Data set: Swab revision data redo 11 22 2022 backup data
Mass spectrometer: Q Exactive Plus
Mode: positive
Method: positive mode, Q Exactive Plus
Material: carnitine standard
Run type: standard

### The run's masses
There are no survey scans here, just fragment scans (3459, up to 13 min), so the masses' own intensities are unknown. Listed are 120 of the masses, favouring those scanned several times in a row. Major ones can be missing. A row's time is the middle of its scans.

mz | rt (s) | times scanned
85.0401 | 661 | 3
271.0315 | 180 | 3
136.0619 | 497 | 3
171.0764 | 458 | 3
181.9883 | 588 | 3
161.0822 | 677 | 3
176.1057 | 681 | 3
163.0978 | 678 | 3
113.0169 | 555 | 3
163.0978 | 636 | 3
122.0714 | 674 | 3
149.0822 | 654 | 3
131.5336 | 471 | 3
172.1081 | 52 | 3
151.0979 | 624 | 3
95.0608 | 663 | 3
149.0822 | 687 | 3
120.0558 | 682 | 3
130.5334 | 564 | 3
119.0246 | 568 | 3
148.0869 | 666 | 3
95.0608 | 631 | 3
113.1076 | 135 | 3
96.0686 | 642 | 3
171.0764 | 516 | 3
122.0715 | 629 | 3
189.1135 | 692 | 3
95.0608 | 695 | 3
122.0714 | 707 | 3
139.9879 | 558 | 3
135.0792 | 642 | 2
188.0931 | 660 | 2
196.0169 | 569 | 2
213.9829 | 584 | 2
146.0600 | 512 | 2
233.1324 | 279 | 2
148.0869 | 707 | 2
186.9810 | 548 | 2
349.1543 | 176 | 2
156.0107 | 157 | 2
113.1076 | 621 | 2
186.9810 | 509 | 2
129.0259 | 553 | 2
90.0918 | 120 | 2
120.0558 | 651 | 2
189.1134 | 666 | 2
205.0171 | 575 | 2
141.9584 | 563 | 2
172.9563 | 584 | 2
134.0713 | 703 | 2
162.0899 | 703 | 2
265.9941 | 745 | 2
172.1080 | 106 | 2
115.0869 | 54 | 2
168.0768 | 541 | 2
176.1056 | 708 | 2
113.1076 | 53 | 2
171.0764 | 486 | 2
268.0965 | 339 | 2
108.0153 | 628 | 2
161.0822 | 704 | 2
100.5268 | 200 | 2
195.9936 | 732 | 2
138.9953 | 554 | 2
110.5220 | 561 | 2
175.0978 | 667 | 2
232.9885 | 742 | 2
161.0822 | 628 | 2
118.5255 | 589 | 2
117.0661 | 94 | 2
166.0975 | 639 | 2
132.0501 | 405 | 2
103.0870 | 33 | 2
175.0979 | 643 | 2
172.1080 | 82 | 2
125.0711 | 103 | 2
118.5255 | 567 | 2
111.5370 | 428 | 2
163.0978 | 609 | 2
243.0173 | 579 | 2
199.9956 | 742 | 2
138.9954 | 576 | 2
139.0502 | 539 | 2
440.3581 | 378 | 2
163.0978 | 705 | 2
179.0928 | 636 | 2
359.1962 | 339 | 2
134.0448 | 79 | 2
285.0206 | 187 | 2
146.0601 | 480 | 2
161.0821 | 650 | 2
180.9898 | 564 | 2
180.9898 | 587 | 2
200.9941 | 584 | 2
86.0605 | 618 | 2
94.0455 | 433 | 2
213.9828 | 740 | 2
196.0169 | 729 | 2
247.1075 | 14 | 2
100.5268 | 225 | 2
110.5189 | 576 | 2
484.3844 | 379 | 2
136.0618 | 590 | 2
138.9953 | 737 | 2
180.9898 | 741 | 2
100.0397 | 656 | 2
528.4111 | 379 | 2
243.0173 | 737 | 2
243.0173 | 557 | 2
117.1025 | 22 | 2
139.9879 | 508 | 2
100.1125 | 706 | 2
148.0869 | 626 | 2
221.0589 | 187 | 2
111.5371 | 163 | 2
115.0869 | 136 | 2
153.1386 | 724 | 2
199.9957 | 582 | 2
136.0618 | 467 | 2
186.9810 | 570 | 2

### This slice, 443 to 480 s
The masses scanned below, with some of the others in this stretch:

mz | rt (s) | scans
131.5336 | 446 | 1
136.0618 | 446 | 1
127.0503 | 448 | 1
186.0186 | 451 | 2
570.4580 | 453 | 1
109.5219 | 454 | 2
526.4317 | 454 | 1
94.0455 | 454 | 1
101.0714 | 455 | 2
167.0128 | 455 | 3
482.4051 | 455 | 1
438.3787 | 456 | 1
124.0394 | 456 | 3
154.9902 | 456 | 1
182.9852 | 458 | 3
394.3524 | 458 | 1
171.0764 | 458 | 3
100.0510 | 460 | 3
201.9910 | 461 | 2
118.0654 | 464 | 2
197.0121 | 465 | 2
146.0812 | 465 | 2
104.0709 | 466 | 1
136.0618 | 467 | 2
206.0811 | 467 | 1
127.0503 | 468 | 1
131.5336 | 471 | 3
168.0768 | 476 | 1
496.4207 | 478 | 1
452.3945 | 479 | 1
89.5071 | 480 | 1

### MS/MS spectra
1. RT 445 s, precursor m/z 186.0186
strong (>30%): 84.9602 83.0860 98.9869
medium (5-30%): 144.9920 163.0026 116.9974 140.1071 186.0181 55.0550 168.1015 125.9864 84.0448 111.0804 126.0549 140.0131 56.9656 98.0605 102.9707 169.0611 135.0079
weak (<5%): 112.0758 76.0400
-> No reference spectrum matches. No formula scored well.

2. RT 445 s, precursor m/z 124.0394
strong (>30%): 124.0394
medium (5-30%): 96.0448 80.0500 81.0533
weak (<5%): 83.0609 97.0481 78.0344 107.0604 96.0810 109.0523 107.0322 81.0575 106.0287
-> Likely nicotinic acid, O=C(O)c1cccnc1 (C6H5NO2, [M+H]+). Likely class: Pyridines and derivatives.
Peaks:
  124.0394 C6H6NO2+ precursor
  106.0287 C6H4NO+
  96.0448 C5H6NO+
  80.0500 C5H6N+
  78.0344 C5H4N+
Chance of each structure for C6H5NO2 [M+H]+:
  nicotinic acid, O=C(O)c1cccnc1 (0.87)
  not listed (0.13)

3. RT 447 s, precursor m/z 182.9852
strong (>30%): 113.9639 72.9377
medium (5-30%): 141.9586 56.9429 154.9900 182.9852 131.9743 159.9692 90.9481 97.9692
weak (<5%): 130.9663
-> Reads as inorganic or metal-containing ion.

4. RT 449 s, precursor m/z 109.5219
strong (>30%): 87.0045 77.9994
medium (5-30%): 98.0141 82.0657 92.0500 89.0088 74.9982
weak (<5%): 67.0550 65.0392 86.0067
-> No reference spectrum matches. No formula scored well.

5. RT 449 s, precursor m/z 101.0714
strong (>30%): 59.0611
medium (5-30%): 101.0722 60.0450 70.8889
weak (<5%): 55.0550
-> Likely formula C4H8N2O ([M+H]+, ion C4H9N2O+).
Peaks:
  101.0722 C4H9N2O+ precursor
  60.0450 C2H6NO+
  59.0611 C2H7N2+

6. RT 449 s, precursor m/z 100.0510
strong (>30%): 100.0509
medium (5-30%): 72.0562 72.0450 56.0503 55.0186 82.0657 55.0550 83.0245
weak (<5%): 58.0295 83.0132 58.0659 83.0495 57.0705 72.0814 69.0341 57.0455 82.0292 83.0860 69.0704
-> Best ion formula, uncertain: C3H6N3O+.

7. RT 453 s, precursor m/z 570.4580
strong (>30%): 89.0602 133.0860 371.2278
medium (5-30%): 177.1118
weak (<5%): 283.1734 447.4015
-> Likely formula C29H60O9 ([M+NH4]+, ion C29H64NO9+). Likely class: Organooxygen compounds.
Peaks:
  371.2278 C16H35O9+
  177.1118 C8H17O4+
  133.0860 C6H13O3+
  89.0602 C4H9O2+
Chance of each structure for C29H60O9 [M+NH4]+:
  CCCCCCCCCCCC(C)OCCOCCOCCOCCOCCOCCOCCOCCO (0.26)
  CCCCCCCCCCCCCOCCOCCOCCOCCOCCOCCOCCOCCO (0.14)
  CCCCCCCCCCC(CC)OCCOCCOCCOCCOCCOCCOCCOCCO (in silico) (0.04)
  CCCCCCC(CCCCCC)OCCOCCOCCOCCOCCOCCOCCOCCO (in silico) (0.03)
  not listed (0.53)

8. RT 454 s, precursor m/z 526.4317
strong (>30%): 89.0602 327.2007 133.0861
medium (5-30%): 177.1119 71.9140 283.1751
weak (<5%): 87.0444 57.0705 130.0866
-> Likely formula C27H56O8 ([M+NH4]+, ion C27H60NO8+). Likely class: Organooxygen compounds.
Peaks:
  327.2007 C14H31O8+
  283.1751 C12H27O7+
  87.0444 C4H7O2+
  57.0705 C4H9+
Chance of each structure for C27H56O8 [M+NH4]+:
  CCCCCCCCCCCCCOCCOCCOCCOCCOCCOCCOCCO (0.19)
  CCCCCCCCCCCC(C)OCCOCCOCCOCCOCCOCCOCCO (in silico) (0.10)
  not listed (0.71)

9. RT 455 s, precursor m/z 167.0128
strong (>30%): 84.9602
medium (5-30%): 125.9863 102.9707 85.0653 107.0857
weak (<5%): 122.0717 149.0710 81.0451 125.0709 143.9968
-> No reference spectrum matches. No formula scored well.

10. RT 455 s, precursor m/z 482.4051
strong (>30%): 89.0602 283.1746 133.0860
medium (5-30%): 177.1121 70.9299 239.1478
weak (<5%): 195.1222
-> Likely formula C25H52O7 ([M+NH4]+, ion C25H56NO7+). Likely class: Organooxygen compounds.
Peaks:
  283.1746 C12H27O7+
  239.1478 C10H23O6+
  195.1222 C8H19O5+
Chance of each structure for C25H52O7 [M+NH4]+:
  CCCCCCCCCCCCCOCCOCCOCCOCCOCCOCCO (0.28)
  CCCCCCCCCCCC(C)OCCOCCOCCOCCOCCOCCO (in silico) (0.06)
  not listed (0.66)

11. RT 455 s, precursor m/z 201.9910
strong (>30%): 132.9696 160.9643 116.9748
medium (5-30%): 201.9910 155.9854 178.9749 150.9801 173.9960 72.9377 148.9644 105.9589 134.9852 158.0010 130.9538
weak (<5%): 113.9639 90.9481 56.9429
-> Reads as inorganic or metal-containing ion.

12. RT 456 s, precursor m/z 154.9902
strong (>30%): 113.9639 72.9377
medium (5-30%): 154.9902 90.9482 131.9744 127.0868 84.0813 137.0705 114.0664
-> Reads as inorganic or metal-containing ion.

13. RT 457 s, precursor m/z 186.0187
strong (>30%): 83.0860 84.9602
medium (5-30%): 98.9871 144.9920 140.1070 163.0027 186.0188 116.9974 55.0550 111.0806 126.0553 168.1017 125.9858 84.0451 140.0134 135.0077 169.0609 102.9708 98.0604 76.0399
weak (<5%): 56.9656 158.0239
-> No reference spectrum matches. No formula scored well. Small ions: 76.0399 C2H6NO2+.

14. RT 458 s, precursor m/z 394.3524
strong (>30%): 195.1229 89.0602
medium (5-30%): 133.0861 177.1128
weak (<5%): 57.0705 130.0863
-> Likely formula C21H44O5 ([M+NH4]+, ion C21H48NO5+). Likely class: Organooxygen compounds.
Peaks:
  195.1229 C8H19O5+
  57.0705 C4H9+
Chance of each structure for C21H44O5 [M+NH4]+:
  2-[2-[2-(2-tridecoxyethoxy)ethoxy]ethoxy]ethanol, CCCCCCCCCCCCCOCCOCCOCCOCCO (0.13)
  2-[2-[2-(2-tridecan-7-yloxyethoxy)ethoxy]ethoxy]ethanol, CCCCCCC(CCCCCC)OCCOCCOCCOCCO (0.06)
  CCCCCCCCCCCC(C)OCCOCCOCCOCCO (in silico) (0.04)
  not listed (0.77)

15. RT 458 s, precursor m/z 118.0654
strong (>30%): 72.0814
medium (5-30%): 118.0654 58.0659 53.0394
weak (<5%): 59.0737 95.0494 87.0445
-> Composition C8H8N+; not identified further. Some main peaks are unassigned, so the spectrum may be mixed.

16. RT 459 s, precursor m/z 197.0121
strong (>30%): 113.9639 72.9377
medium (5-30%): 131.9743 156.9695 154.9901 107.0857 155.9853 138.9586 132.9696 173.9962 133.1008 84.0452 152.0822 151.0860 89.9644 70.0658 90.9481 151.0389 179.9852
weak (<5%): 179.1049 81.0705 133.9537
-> Reads as inorganic or metal-containing ion.

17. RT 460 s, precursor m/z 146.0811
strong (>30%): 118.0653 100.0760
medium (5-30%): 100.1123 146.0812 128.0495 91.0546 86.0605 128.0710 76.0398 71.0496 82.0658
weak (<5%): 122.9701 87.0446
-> Likely formula C6H11NO3 ([M+H]+, ion C6H12NO3+).

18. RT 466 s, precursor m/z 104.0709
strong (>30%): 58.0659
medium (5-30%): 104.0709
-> Likely formula C4H9NO2 ([M+H]+, ion C4H10NO2+). Likely class: Carboxylic acids and derivatives.
Peaks:
  104.0709 C4H10NO2+ precursor
  58.0659 C3H8N+
Chance of each structure for C4H9NO2 [M+H]+:
  3-amino-1-hydroxybutan-2-one, CC(N)C(=O)CO (0.28)
  2-hydroxybutanamide, CCC(O)C(N)=O (0.11)
  2-(dimethylamino)-2-hydroxyacetaldehyde, CN(C)C(O)C=O (0.09)
  N-Ethylglycine, CCNCC(=O)O (0.07)
  not listed (0.45)

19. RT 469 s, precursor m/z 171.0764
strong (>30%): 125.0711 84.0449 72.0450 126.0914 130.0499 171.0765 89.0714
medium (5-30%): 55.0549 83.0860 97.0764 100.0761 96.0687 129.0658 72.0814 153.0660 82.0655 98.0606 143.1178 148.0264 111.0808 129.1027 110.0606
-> Composition C7H11N2O3+; not identified further.
Peaks:
  171.0765 C7H11N2O3+ precursor
  153.0660 C7H9N2O2+
  130.0499 C5H8NO3+
  129.0658 C5H9N2O2+
  125.0711 C6H9N2O+
  110.0606 C6H8NO+
  100.0761 C5H10NO+
  98.0606 C5H8NO+
  97.0764 C5H9N2+
  89.0714 C3H9N2O+
  84.0449 C4H6NO+
  83.0860 C6H11+
  82.0655 C5H8N+
  72.0814 C4H10N+
  72.0450 C3H6NO+
  55.0549 C4H7+

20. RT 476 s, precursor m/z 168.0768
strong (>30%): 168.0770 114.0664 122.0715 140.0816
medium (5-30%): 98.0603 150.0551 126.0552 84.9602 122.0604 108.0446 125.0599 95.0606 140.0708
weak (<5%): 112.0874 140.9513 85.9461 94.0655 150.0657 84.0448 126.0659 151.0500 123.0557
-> Composition C7H10N3O2+; not identified further.
Peaks:
  168.0770 C7H10N3O2+ precursor
  151.0500 C7H7N2O2+
  150.0657 C7H8N3O+
  140.0816 C6H10N3O+
  126.0659 C5H8N3O+
  126.0552 C6H8NO2+
  123.0557 C6H7N2O+
  122.0715 C6H8N3+
  114.0664 C4H8N3O+
  112.0874 C5H10N3+
  108.0446 C6H6NO+
  98.0603 C5H8NO+
  95.0606 C5H7N2+
  94.0655 C6H8N+
  84.0448 C4H6NO+

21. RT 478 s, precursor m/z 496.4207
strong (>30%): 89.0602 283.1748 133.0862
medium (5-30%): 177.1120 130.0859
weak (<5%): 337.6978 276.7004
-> Likely formula C26H54O7 ([M+NH4]+, ion C26H58NO7+). Likely class: Organooxygen compounds.
Peaks:
  283.1748 C12H27O7+

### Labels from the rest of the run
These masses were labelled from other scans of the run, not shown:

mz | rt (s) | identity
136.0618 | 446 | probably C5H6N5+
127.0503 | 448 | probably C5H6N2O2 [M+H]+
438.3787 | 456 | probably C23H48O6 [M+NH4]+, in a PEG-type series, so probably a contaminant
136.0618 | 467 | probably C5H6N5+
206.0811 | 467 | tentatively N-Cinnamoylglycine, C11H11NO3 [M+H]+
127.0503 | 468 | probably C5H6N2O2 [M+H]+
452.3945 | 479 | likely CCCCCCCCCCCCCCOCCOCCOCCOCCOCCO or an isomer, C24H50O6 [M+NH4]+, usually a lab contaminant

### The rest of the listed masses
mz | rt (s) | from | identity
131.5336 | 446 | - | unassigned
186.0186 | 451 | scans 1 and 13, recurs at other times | unassigned (perhaps background, or a peak's tail)
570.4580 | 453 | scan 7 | probably C29H60O9 [M+NH4]+, in a PEG-type series, so probably a contaminant
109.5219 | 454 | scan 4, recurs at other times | unassigned (perhaps background, or a peak's tail)
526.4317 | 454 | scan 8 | probably C27H56O8 [M+NH4]+, in a PEG-type series, so probably a contaminant
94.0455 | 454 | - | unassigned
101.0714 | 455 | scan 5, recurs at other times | probably C4H8N2O [M+H]+ (perhaps background, or a peak's tail)
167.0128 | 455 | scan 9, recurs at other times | unassigned (perhaps background, or a peak's tail)
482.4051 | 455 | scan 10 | probably C25H52O7 [M+NH4]+, in a PEG-type series, so probably a contaminant
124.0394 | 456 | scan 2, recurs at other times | likely nicotinic acid, C6H5NO2 [M+H]+ (perhaps background, or a peak's tail)
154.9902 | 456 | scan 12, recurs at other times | probably an inorganic or metal-containing ion (perhaps background, or a peak's tail)
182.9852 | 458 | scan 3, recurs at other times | probably an inorganic or metal-containing ion (perhaps background, or a peak's tail)
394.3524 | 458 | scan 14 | probably C21H44O5 [M+NH4]+, in a PEG-type series, so probably a contaminant
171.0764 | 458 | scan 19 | C7H11N2O3+
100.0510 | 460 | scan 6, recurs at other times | tentatively C3H6N3O+ (perhaps background, or a peak's tail)
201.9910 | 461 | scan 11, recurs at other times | probably an inorganic or metal-containing ion (perhaps background, or a peak's tail)
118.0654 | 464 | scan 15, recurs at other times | probably C8H8N+ (the spectrum may be mixed) (perhaps background, or a peak's tail)
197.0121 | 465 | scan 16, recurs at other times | probably an inorganic or metal-containing ion (perhaps background, or a peak's tail)
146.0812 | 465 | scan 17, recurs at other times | probably C6H11NO3 [M+H]+ (perhaps background, or a peak's tail)
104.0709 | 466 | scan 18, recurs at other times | probably C4H9NO2 [M+H]+ (perhaps background, or a peak's tail)
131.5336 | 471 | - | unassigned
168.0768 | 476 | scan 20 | C7H10N3O2+
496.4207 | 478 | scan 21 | probably C26H54O7 [M+NH4]+
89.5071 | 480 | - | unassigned